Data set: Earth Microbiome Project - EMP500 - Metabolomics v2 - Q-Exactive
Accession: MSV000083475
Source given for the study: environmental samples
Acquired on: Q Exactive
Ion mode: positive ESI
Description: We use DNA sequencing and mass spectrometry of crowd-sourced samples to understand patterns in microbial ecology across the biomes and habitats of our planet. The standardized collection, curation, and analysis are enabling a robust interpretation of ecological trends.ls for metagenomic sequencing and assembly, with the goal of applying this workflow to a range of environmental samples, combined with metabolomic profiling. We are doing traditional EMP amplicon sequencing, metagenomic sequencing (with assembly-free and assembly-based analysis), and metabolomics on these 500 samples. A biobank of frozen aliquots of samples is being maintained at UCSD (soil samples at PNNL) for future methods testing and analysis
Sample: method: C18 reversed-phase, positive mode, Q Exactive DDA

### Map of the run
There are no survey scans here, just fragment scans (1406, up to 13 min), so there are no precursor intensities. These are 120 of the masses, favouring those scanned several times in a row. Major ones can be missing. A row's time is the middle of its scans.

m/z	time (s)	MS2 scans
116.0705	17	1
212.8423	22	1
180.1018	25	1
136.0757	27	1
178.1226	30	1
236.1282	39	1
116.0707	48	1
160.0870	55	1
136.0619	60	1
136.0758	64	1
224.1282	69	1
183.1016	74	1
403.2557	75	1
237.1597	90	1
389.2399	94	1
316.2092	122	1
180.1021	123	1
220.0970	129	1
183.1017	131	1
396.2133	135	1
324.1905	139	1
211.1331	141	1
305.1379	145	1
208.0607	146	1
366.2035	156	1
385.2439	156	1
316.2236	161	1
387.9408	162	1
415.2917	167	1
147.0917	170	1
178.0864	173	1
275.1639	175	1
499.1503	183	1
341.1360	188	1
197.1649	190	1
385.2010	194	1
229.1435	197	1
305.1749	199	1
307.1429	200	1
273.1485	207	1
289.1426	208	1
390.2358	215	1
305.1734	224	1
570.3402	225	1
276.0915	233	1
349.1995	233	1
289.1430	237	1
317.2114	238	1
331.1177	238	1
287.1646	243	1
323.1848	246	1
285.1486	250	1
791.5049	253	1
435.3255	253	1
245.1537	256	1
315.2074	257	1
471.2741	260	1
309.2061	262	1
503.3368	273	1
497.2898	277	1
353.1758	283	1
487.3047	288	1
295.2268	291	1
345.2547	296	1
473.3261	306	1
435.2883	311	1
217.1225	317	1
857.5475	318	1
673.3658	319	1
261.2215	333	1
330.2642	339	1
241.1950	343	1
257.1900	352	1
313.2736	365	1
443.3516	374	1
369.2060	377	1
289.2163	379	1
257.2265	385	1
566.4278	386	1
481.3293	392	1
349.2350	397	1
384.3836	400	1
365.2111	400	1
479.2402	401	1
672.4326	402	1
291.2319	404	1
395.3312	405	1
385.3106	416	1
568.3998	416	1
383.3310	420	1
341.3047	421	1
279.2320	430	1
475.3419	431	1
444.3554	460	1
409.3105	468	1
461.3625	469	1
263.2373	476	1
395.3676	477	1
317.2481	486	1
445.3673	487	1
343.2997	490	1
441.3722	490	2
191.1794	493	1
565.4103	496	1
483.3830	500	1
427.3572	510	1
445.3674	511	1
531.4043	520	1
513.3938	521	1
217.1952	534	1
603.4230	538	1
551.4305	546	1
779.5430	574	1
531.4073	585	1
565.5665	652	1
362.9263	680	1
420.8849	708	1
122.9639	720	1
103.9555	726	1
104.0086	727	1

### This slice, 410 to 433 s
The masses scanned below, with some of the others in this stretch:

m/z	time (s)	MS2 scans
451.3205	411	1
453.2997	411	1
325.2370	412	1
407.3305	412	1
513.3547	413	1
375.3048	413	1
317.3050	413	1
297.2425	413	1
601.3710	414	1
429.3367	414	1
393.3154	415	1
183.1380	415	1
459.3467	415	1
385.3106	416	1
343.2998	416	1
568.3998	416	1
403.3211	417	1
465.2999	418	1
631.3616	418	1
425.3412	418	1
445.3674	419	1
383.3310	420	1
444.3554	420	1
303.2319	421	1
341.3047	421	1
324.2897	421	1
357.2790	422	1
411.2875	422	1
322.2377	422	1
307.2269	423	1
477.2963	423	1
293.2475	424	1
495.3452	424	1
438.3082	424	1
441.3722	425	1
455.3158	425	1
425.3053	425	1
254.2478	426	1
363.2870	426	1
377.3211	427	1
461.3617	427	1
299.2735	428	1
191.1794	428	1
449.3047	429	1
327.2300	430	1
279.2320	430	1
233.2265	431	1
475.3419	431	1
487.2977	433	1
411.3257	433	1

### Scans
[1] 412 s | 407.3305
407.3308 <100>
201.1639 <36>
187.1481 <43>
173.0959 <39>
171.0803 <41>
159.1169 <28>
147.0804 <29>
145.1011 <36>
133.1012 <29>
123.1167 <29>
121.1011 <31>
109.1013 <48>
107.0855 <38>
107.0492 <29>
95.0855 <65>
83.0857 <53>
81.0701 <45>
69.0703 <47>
Ion formula probably C29H43O+. This ion alone may not settle the call. Confidence 0.86.
Fragment ions:
- 69.0703 = C5H9+
- 81.0701 = C6H9+
- 83.0857 = C6H11+
- 95.0855 = C7H11+
- 107.0492 = C7H7O+
- 107.0855 = C8H11+
- 109.1013 = C8H13+
- 147.0804 = C10H11O+
- 171.0803 = C12H11O+
- 173.0959 = C12H13O+
- 187.1481 = C14H19+
- 201.1639 = C15H21+
- 407.3308 = C29H43O+ precursor

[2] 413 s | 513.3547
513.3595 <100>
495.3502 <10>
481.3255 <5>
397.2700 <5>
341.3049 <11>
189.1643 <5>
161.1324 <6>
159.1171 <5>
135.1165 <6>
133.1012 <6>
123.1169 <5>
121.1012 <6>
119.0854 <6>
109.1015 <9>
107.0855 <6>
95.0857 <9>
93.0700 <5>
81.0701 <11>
By mass alone: 119.0854 C9H11+, 109.1015 C8H13+, 107.0855 C8H11+, 95.0857 C7H11+, 93.0700 C7H9+, 81.0701 C6H9+.

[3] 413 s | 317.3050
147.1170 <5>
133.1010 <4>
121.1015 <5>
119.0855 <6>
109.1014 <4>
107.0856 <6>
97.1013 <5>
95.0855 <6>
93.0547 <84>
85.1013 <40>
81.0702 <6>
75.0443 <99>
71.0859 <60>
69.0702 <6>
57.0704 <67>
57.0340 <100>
Level 3: C19H40O3 | [M+H]+ | MG O-16:0 or isomer.
Fragment ions:
- 57.0340 = C3H5O+
- 57.0704 = C4H9+
- 69.0702 = C5H9+
- 71.0859 = C5H11+
- 75.0443 = C3H7O2+
- 85.1013 = C6H13+
- 93.0547 = C3H9O3+
- 97.1013 = C7H13+

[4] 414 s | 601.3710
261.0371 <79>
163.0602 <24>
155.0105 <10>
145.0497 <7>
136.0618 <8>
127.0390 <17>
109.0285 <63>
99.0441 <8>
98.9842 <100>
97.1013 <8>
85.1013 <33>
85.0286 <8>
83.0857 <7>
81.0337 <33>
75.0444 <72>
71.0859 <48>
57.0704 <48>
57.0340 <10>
By mass alone: 163.0602 C6H11O5+, 145.0497 C6H9O4+, 136.0618 C5H6N5+, 127.0390 C6H7O3+, 109.0285 C6H5O2+, 99.0441 C5H7O2+, 97.1013 C7H13+, 85.1013 C6H13+, 85.0286 C4H5O2+, 83.0857 C6H11+, 81.0337 C5H5O+, 75.0444 C3H7O2+, 71.0859 C5H11+, 57.0704 C4H9+, 57.0340 C3H5O+. Commonly read as 163.0602 (hexose oxonium), though other structures fit. Tentative formulas, best first: C33H54NaO8+, score 0.38.

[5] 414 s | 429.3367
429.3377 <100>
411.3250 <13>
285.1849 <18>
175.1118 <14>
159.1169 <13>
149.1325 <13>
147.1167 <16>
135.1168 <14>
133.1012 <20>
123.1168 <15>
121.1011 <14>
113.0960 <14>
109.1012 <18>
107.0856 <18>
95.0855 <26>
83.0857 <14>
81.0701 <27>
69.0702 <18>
Likely formula C28H44O3 ([M+H]+, ion C28H45O3+). This scan alone may not settle the call. Confidence 0.77.
Chance of each structure for C28H44O3 [M+H]+:
- Ergosterol peroxide, CC(C)C(C)C=CC(C)C1CCC2C1(C)CCC1C23C=CC2(CC(O)CCC12C)OO3 (0.25)
- 3beta,5alpha-dihydroxyergosta-7,22-dien-6-one, CC(C)C(C)C=CC(C)C1CCC2C3=CC(=O)C4(O)CC(O)CCC4(C)C3CCC21C (0.03)
- none of these (0.72)
Fragment ions:
- 69.0702 = C5H9+
- 81.0701 = C6H9+
- 83.0857 = C6H11+
- 95.0855 = C7H11+
- 107.0856 = C8H11+
- 109.1012 = C8H13+
- 113.0960 = C7H13O+
- 149.1325 = C11H17+
- 175.1118 = C12H15O+
- 285.1849 = C19H25O2+
- 411.3250 = C28H43O2+ (H2O lost)
- 429.3377 = C28H45O3+ precursor

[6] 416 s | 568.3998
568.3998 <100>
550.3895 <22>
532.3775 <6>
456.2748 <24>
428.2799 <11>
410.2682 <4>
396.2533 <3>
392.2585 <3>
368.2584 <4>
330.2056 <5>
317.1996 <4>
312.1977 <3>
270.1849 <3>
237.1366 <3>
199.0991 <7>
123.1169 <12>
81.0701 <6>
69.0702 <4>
Ion formula probably C35H54NO5+. Confidence 0.89.
Fragment ions:
- 69.0702 = C5H9+
- 81.0701 = C6H9+
- 199.0991 = C13H13NO+•
- 237.1366 = C13H19NO3+•
- 270.1849 = C18H24NO+
- 317.1996 = C19H27NO3+•
- 330.2056 = C20H28NO3+
- 368.2584 = C24H34NO2+
- 392.2585 = C26H34NO2+
- 396.2533 = C25H34NO3+
- 410.2682 = C26H36NO3+
- 428.2799 = C26H38NO4+
- 456.2748 = C27H38NO5+
- 532.3775 = C35H50NO3+ (2 H2O lost)
- 550.3895 = C35H52NO4+ (H2O lost)
- 568.3998 = C35H54NO5+ precursor

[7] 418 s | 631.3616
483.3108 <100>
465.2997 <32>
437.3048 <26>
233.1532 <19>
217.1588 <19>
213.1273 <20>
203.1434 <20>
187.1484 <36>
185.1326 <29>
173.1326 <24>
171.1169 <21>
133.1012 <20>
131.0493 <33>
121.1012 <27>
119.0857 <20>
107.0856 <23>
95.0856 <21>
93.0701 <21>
By mass alone: 171.1169 C13H15+, 119.0857 C9H11+, 107.0856 C8H11+, 95.0856 C7H11+, 93.0701 C7H9+. Tentative formulas, best first: C32H56O10P+, score 0.18; C39H51O7+, score 0.09.

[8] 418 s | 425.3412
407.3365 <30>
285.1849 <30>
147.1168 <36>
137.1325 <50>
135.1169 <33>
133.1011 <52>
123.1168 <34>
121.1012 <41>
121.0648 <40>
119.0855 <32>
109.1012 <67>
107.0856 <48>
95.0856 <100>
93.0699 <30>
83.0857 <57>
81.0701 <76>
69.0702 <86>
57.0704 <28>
Tentative formulas, best first: C29H45O2+, score 0.90. If C29H45O2+: fragment formulas: 285.1849 C19H25O2+, 137.1325 C10H17+, 121.0648 C8H9O+, 119.0855 C9H11+, 109.1012 C8H13+, 107.0856 C8H11+, 95.0856 C7H11+, 93.0699 C7H9+, 83.0857 C6H11+, 81.0701 C6H9+, 69.0702 C5H9+, 57.0704 C4H9+.

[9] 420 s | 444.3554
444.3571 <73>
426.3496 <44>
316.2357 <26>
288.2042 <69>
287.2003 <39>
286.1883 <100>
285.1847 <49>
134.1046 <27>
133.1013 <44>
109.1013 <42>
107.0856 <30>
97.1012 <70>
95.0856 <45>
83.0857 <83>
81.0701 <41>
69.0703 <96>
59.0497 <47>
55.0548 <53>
Ion formula probably C29H47O3+. The selected precursor is its M+1 isotope peak. Confidence 0.68.

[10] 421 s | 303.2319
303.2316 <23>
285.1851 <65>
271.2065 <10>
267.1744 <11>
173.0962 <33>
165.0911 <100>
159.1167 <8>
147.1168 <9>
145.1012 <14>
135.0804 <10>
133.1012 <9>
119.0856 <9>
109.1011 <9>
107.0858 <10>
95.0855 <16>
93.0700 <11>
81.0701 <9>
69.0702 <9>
The ion is C20H31O2+. Confidence 0.98.
Fragment ions:
- 69.0702 = C5H9+
- 81.0701 = C6H9+
- 93.0700 = C7H9+
- 95.0855 = C7H11+
- 107.0858 = C8H11+
- 109.1011 = C8H13+
- 119.0856 = C9H11+
- 135.0804 = C9H11O+
- 165.0911 = C10H13O2+
- 173.0962 = C12H13O+
- 271.2065 = C19H27O+ (CH4O lost)
- 303.2316 = C20H31O2+ precursor

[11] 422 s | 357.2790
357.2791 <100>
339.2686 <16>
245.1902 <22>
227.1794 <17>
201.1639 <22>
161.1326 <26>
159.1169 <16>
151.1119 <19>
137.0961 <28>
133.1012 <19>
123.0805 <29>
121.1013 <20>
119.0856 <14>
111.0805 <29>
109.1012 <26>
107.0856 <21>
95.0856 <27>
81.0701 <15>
The ion is C24H37O2+. Confidence 1.00.
Fragment ions:
- 81.0701 = C6H9+
- 95.0856 = C7H11+
- 107.0856 = C8H11+
- 109.1012 = C8H13+
- 111.0805 = C7H11O+
- 119.0856 = C9H11+
- 123.0805 = C8H11O+
- 137.0961 = C9H13O+
- 151.1119 = C10H15O+
- 201.1639 = C15H21+
- 227.1794 = C17H23+
- 245.1902 = C17H25O+
- 339.2686 = C24H35O+ (H2O lost)
- 357.2791 = C24H37O2+ precursor

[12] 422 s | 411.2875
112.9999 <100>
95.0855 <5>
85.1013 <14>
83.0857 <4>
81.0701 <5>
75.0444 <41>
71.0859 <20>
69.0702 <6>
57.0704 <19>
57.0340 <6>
[M+H]+ of C20H43O6P; a weak lead is mlpa(O-16:0), CCCCCCCCCCCCCCCCOCC(O)COP(=O)(O)OC or something close to it. Confidence 0.51.
Chance of each structure for C20H43O6P [M+H]+:
- mlpa(O-16:0), CCCCCCCCCCCCCCCCOCC(O)COP(=O)(O)OC (0.36)
- none of these (0.64)
Fragment ions:
- 57.0340 = C3H5O+
- 57.0704 = C4H9+
- 69.0702 = C5H9+
- 71.0859 = C5H11+
- 75.0444 = C3H7O2+
- 81.0701 = C6H9+
- 83.0857 = C6H11+
- 85.1013 = C6H13+
- 95.0855 = C7H11+
- 112.9999 = CH6O4P+

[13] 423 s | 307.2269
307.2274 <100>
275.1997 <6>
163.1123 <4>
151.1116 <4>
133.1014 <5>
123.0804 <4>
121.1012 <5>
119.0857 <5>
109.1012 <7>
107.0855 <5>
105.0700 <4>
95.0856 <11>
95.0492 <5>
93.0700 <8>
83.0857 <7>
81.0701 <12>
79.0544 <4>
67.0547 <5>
The ion is C19H31O3+. Confidence 1.00.
Fragment ions:
- 67.0547 = C5H7+
- 79.0544 = C6H7+
- 81.0701 = C6H9+
- 83.0857 = C6H11+
- 93.0700 = C7H9+
- 95.0492 = C6H7O+
- 95.0856 = C7H11+
- 105.0700 = C8H9+
- 107.0855 = C8H11+
- 109.1012 = C8H13+
- 119.0857 = C9H11+
- 123.0804 = C8H11O+
- 151.1116 = C10H15O+
- 163.1123 = C11H15O+
- 275.1997 = C18H27O2+ (CH4O lost)
- 307.2274 = C19H31O3+ precursor

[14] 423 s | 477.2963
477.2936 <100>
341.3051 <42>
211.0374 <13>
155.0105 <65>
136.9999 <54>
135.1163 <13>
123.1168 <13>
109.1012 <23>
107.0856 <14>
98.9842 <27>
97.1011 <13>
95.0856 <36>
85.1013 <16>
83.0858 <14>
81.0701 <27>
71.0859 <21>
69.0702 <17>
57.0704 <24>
By mass alone: 109.1012 C8H13+, 107.0856 C8H11+, 97.1011 C7H13+, 95.0856 C7H11+, 85.1013 C6H13+, 83.0858 C6H11+, 81.0701 C6H9+, 71.0859 C5H11+, 69.0702 C5H9+, 57.0704 C4H9+. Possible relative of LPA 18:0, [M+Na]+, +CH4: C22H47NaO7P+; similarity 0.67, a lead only.

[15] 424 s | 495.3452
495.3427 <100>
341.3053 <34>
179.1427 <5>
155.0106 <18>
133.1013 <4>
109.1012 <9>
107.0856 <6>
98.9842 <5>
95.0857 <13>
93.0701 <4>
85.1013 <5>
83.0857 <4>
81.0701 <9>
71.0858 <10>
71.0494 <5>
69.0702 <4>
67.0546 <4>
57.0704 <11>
Likely the lipid LPA 22:0 (C25H51O7P, [M+H]+). Confidence 0.76.
Fragment ions:
- 57.0704 = C4H9+
- 67.0546 = C5H7+
- 69.0702 = C5H9+
- 71.0494 = C4H7O+
- 71.0858 = C5H11+
- 81.0701 = C6H9+
- 83.0857 = C6H11+
- 85.1013 = C6H13+
- 93.0701 = C7H9+
- 95.0857 = C7H11+
- 98.9842 = H4O4P+
- 107.0856 = C8H11+
- 109.1012 = C8H13+
- 155.0106 = C3H8O5P+
- 179.1427 = C12H19O+
- 341.3053 = C21H41O3+
- 495.3427 = C25H52O7P+ precursor

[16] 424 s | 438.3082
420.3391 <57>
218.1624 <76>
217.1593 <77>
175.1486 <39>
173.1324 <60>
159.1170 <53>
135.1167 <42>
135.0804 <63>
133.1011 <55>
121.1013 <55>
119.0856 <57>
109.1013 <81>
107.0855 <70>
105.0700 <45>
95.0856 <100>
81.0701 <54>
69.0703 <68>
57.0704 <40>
The ion is C29H41O3+. The selected precursor is its M+1 isotope peak. Confidence 0.91.

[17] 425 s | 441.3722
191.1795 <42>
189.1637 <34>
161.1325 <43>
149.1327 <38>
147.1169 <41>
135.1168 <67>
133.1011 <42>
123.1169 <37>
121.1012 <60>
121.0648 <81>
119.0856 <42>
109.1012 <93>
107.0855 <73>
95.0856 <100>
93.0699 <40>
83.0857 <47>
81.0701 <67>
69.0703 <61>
Likely formula C30H48O2 ([M+H]+, ion C30H49O2+). Confidence 0.83. Class: Prenol lipids.
Chance of each structure for C30H48O2 [M+H]+:
- allobetulone, CC1(C)CCC23CCC4(C)C(CCC5C6(C)CCC(=O)C(C)(C)C6CCC54C)C2C1OC3 (0.08)
- Canophyllal, CC1C(=O)CCC2C1(C)CCC1C2(C)CCC2(C)C3CC(C)(C)CCC3(C=O)CCC12C (0.06)
- none of these (0.86)
Fragment ions:
- 69.0703 = C5H9+
- 81.0701 = C6H9+
- 83.0857 = C6H11+
- 93.0699 = C7H9+
- 95.0856 = C7H11+
- 107.0855 = C8H11+
- 109.1012 = C8H13+
- 119.0856 = C9H11+
- 121.0648 = C8H9O+
- 149.1327 = C11H17+
- 189.1637 = C14H21+
- 191.1795 = C14H23+

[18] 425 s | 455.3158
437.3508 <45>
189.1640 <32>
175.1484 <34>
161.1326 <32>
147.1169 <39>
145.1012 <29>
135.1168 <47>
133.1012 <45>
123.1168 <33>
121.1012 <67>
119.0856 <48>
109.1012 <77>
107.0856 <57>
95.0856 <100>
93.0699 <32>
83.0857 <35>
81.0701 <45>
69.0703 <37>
The ion is C29H43O4+. Confidence 1.00.
Fragment ions:
- 69.0703 = C5H9+
- 81.0701 = C6H9+
- 83.0857 = C6H11+
- 93.0699 = C7H9+
- 95.0856 = C7H11+
- 107.0856 = C8H11+
- 109.1012 = C8H13+
- 119.0856 = C9H11+
- 175.1484 = C13H19+
- 189.1640 = C14H21+

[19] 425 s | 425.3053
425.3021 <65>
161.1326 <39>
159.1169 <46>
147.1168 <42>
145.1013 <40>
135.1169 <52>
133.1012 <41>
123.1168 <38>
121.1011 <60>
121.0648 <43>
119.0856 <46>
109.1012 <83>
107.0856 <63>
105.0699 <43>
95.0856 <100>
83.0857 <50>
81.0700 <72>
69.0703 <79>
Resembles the [M+H-H2O]+ spectrum of enoxolone (CC1(C(=O)O)CCC2(C)CCC3(C)C(=CC(=O)C4C5(C)CCC(O)C(C)(C)C5CCC43C)C2C1, m/z 453.3363); the precursor differs by -C2H4. (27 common, 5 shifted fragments) That gives C28H41O3+. The link is tentative.
Fragment ions:
- 69.0703 = C5H9+
- 81.0700 = C6H9+
- 83.0857 = C6H11+
- 95.0856 = C7H11+
- 105.0699 = C8H9+
- 107.0856 = C8H11+
- 109.1012 = C8H13+
- 119.0856 = C9H11+
- 121.0648 = C8H9O+
- 425.3021 = C28H41O3+ precursor

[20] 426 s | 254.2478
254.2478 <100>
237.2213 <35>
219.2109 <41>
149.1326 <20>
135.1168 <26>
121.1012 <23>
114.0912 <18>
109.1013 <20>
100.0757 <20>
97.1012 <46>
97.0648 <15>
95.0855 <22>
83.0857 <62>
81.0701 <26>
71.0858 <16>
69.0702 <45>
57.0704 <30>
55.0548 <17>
Likely formula C16H31NO ([M+H]+, ion C16H32NO+). Confidence 0.75.
Fragment ions:
- 55.0548 = C4H7+
- 57.0704 = C4H9+
- 69.0702 = C5H9+
- 71.0858 = C5H11+
- 81.0701 = C6H9+
- 83.0857 = C6H11+
- 95.0855 = C7H11+
- 97.0648 = C6H9O+
- 97.1012 = C7H13+
- 100.0757 = C5H10NO+
- 109.1013 = C8H13+
- 114.0912 = C6H12NO+
- 219.2109 = C16H27+ (H2O + NH3 lost)
- 237.2213 = C16H29O+ (NH3 lost)
- 254.2478 = C16H32NO+ precursor

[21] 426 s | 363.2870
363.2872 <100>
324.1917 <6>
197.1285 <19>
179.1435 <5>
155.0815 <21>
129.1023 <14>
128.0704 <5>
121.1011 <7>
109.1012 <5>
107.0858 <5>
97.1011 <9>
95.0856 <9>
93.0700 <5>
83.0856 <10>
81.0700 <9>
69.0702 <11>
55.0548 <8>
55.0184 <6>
By mass alone: 155.0815 C7H11N2O2+, 129.1023 C6H13N2O+, 128.0704 C6H10NO2+, 109.1012 C8H13+, 107.0858 C8H11+, 97.1011 C7H13+, 95.0856 C7H11+, 93.0700 C7H9+, 83.0856 C6H11+, 81.0700 C6H9+, 69.0702 C5H9+.

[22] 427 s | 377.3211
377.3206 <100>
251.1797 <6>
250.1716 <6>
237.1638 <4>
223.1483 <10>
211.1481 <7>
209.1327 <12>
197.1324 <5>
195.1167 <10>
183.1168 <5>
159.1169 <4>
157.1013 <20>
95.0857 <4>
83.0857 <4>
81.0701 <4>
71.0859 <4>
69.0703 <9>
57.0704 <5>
Likely formula C28H44O2 ([M+H-2H2O]+, ion C28H41+). Confidence 0.73.
Fragment ions:
- 57.0704 = C4H9+
- 69.0703 = C5H9+
- 71.0859 = C5H11+
- 81.0701 = C6H9+
- 83.0857 = C6H11+
- 95.0857 = C7H11+
- 157.1013 = C12H13+
- 183.1168 = C14H15+
- 195.1167 = C15H15+
- 197.1324 = C15H17+
- 209.1327 = C16H17+
- 211.1481 = C16H19+
- 223.1483 = C17H19+
- 237.1638 = C18H21+
- 250.1716 = C19H22+•
- 251.1797 = C19H23+
- 377.3206 = C28H41+ precursor

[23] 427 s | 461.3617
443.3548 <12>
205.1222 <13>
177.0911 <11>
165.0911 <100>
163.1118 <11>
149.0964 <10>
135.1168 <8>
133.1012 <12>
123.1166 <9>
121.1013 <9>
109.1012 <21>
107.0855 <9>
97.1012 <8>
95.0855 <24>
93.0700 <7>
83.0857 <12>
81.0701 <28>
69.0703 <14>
The ion is C29H49O4+. Confidence 1.00. Class: Prenol lipids.
Fragment ions:
- 69.0703 = C5H9+
- 81.0701 = C6H9+
- 83.0857 = C6H11+
- 93.0700 = C7H9+
- 95.0855 = C7H11+
- 97.1012 = C7H13+
- 107.0855 = C8H11+
- 109.1012 = C8H13+
- 149.0964 = C10H13O+
- 163.1118 = C11H15O+
- 165.0911 = C10H13O2+
- 177.0911 = C11H13O2+
- 205.1222 = C13H17O2+

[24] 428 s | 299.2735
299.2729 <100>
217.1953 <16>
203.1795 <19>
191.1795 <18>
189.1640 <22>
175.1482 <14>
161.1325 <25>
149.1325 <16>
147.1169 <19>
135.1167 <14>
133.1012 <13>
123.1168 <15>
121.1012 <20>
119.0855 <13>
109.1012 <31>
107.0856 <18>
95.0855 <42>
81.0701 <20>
The ion is C22H35+. Confidence 0.98.
Fragment ions:
- 81.0701 = C6H9+
- 95.0855 = C7H11+
- 107.0856 = C8H11+
- 109.1012 = C8H13+
- 119.0855 = C9H11+
- 149.1325 = C11H17+
- 175.1482 = C13H19+
- 189.1640 = C14H21+
- 191.1795 = C14H23+
- 203.1795 = C15H23+ (C7H12 lost)
- 217.1953 = C16H25+ (C6H10 lost)
- 299.2729 = C22H35+ precursor

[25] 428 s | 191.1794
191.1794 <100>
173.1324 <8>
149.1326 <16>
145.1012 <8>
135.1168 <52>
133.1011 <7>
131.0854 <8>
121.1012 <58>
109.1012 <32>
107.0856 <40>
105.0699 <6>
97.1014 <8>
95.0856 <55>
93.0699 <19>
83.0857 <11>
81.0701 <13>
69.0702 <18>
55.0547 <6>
The ion is C14H23+. Confidence 1.00.
Fragment ions:
- 55.0547 = C4H7+
- 69.0702 = C5H9+
- 81.0701 = C6H9+
- 83.0857 = C6H11+
- 93.0699 = C7H9+ (C7H14 lost)
- 95.0856 = C7H11+ (C7H12 lost)
- 97.1014 = C7H13+ (C7H10 lost)
- 105.0699 = C8H9+ (C6H14 lost)
- 107.0856 = C8H11+ (C6H12 lost)
- 109.1012 = C8H13+ (C6H10 lost)
- 149.1326 = C11H17+ (C3H6 lost)
- 191.1794 = C14H23+ precursor

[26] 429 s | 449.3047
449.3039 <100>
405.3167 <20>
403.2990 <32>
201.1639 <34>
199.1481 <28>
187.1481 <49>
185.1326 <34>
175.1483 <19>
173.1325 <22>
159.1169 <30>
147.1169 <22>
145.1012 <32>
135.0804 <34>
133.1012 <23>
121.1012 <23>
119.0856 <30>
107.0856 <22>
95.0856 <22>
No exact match. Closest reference: enoxolone, CC1(C(=O)O)CCC2(C)CCC3(C)C(=CC(=O)C4C5(C)CCC(O)C(C)(C)C5CCC43C)C2C1 ([M+H-H2O]+ 453.3363), shifted by -4.0313 (-H4). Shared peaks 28, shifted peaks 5. That gives C30H41O3+. The formula is firmer than the structure.
Fragment ions:
- 95.0856 = C7H11+
- 107.0856 = C8H11+
- 119.0856 = C9H11+
- 135.0804 = C9H11O+
- 175.1483 = C13H19+
- 185.1326 = C14H17+
- 187.1481 = C14H19+
- 199.1481 = C15H19+
- 201.1639 = C15H21+
- 403.2990 = C29H39O+ (CH2O2 lost)
- 449.3039 = C30H41O3+ precursor

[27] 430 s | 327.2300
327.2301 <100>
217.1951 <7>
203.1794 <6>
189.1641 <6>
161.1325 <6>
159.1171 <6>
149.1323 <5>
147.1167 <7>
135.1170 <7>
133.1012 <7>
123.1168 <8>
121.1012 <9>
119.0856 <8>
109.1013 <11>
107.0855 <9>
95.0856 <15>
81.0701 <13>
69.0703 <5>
Ion formula probably C20H32NaO2+. Confidence 0.79. Class: Prenol lipids.
Fragment ions:
- 69.0703 = C5H9+
- 81.0701 = C6H9+
- 95.0856 = C7H11+
- 107.0855 = C8H11+
- 109.1013 = C8H13+
- 119.0856 = C9H11+
- 149.1323 = C11H17+
- 189.1641 = C14H21+
- 203.1794 = C15H23+
- 217.1951 = C16H25+
- 327.2301 = C20H32NaO2+ precursor

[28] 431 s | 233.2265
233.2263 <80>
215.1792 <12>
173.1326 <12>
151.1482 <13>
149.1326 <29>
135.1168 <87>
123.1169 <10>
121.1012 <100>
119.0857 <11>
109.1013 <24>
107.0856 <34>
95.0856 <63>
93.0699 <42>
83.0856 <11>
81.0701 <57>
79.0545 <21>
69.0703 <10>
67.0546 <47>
The ion is C17H29+. Confidence 1.00.
Fragment ions:
- 67.0546 = C5H7+
- 69.0703 = C5H9+
- 79.0545 = C6H7+
- 81.0701 = C6H9+
- 83.0856 = C6H11+
- 93.0699 = C7H9+
- 95.0856 = C7H11+
- 107.0856 = C8H11+
- 109.1013 = C8H13+
- 119.0857 = C9H11+
- 149.1326 = C11H17+ (C6H12 lost)
- 151.1482 = C11H19+ (C6H10 lost)
- 233.2263 = C17H29+ precursor

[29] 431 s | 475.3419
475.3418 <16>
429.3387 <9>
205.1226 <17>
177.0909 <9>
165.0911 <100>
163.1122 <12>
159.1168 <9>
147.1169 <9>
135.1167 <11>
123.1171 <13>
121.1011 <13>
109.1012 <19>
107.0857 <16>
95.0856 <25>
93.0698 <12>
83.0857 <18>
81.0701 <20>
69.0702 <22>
The ion is C29H47O5+. Confidence 0.96. Class: Prenol lipids.
Fragment ions:
- 69.0702 = C5H9+
- 81.0701 = C6H9+
- 83.0857 = C6H11+
- 93.0698 = C7H9+
- 95.0856 = C7H11+
- 107.0857 = C8H11+
- 109.1012 = C8H13+
- 163.1122 = C11H15O+
- 165.0911 = C10H13O2+
- 177.0909 = C11H13O2+
- 205.1226 = C13H17O2+
- 475.3418 = C29H47O5+ precursor

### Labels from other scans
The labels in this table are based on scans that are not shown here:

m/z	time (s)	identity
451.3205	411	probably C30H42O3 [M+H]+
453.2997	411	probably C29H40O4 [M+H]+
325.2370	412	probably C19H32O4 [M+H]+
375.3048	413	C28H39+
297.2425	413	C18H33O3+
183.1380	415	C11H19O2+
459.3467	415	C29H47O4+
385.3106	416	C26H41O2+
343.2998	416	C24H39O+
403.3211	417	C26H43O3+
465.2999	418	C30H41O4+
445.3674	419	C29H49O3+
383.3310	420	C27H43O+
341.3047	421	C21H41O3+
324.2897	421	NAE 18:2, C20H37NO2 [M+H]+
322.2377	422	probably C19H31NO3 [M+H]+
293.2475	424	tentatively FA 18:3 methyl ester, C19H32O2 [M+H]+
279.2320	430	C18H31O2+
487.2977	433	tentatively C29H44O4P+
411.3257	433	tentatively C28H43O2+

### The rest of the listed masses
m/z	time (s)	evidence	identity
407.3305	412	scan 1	tentatively C29H43O+
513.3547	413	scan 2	unknown
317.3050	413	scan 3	tentatively MG O-16:0 or an isomer, C19H40O3 [M+H]+
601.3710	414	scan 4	unknown
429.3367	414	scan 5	probably C28H44O3 [M+H]+
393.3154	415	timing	probably [M+H-2H2O]+ of the molecule that gives 429.3367 (C28H44O3)
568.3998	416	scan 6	tentatively C35H54NO5+
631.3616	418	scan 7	unknown
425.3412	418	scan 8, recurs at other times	unknown (perhaps background, or a peak's tail)
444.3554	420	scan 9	perhaps an isotope peak of C29H47O3+
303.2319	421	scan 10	C20H31O2+
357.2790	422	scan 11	C24H37O2+
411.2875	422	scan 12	tentatively mlpa(O-16:0) or an isomer, C20H43O6P [M+H]+
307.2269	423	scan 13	C19H31O3+
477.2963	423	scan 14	unknown
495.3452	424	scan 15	likely LPA 22:0, C25H51O7P [M+H]+
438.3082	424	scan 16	perhaps an isotope peak of C29H41O3+
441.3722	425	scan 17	probably C30H48O2 [M+H]+
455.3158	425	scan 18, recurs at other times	C29H43O4+ (perhaps background, or a peak's tail)
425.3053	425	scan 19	C28H41O3+
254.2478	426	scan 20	probably C16H31NO [M+H]+
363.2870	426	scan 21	unknown
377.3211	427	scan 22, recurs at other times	probably C28H44O2 [M+H-2H2O]+ (perhaps background, or a peak's tail)
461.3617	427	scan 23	C29H49O4+
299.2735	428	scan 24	C22H35+
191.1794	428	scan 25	C14H23+
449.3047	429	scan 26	C30H41O3+
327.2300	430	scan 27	tentatively C20H32NaO2+
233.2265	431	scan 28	C17H29+
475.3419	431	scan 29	C29H47O5+

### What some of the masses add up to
- At 414 s, 2 masses probably come from one molecule, C28H44O3: 429.3367 [M+H]+ and 393.3154 [M+H-2H2O]+.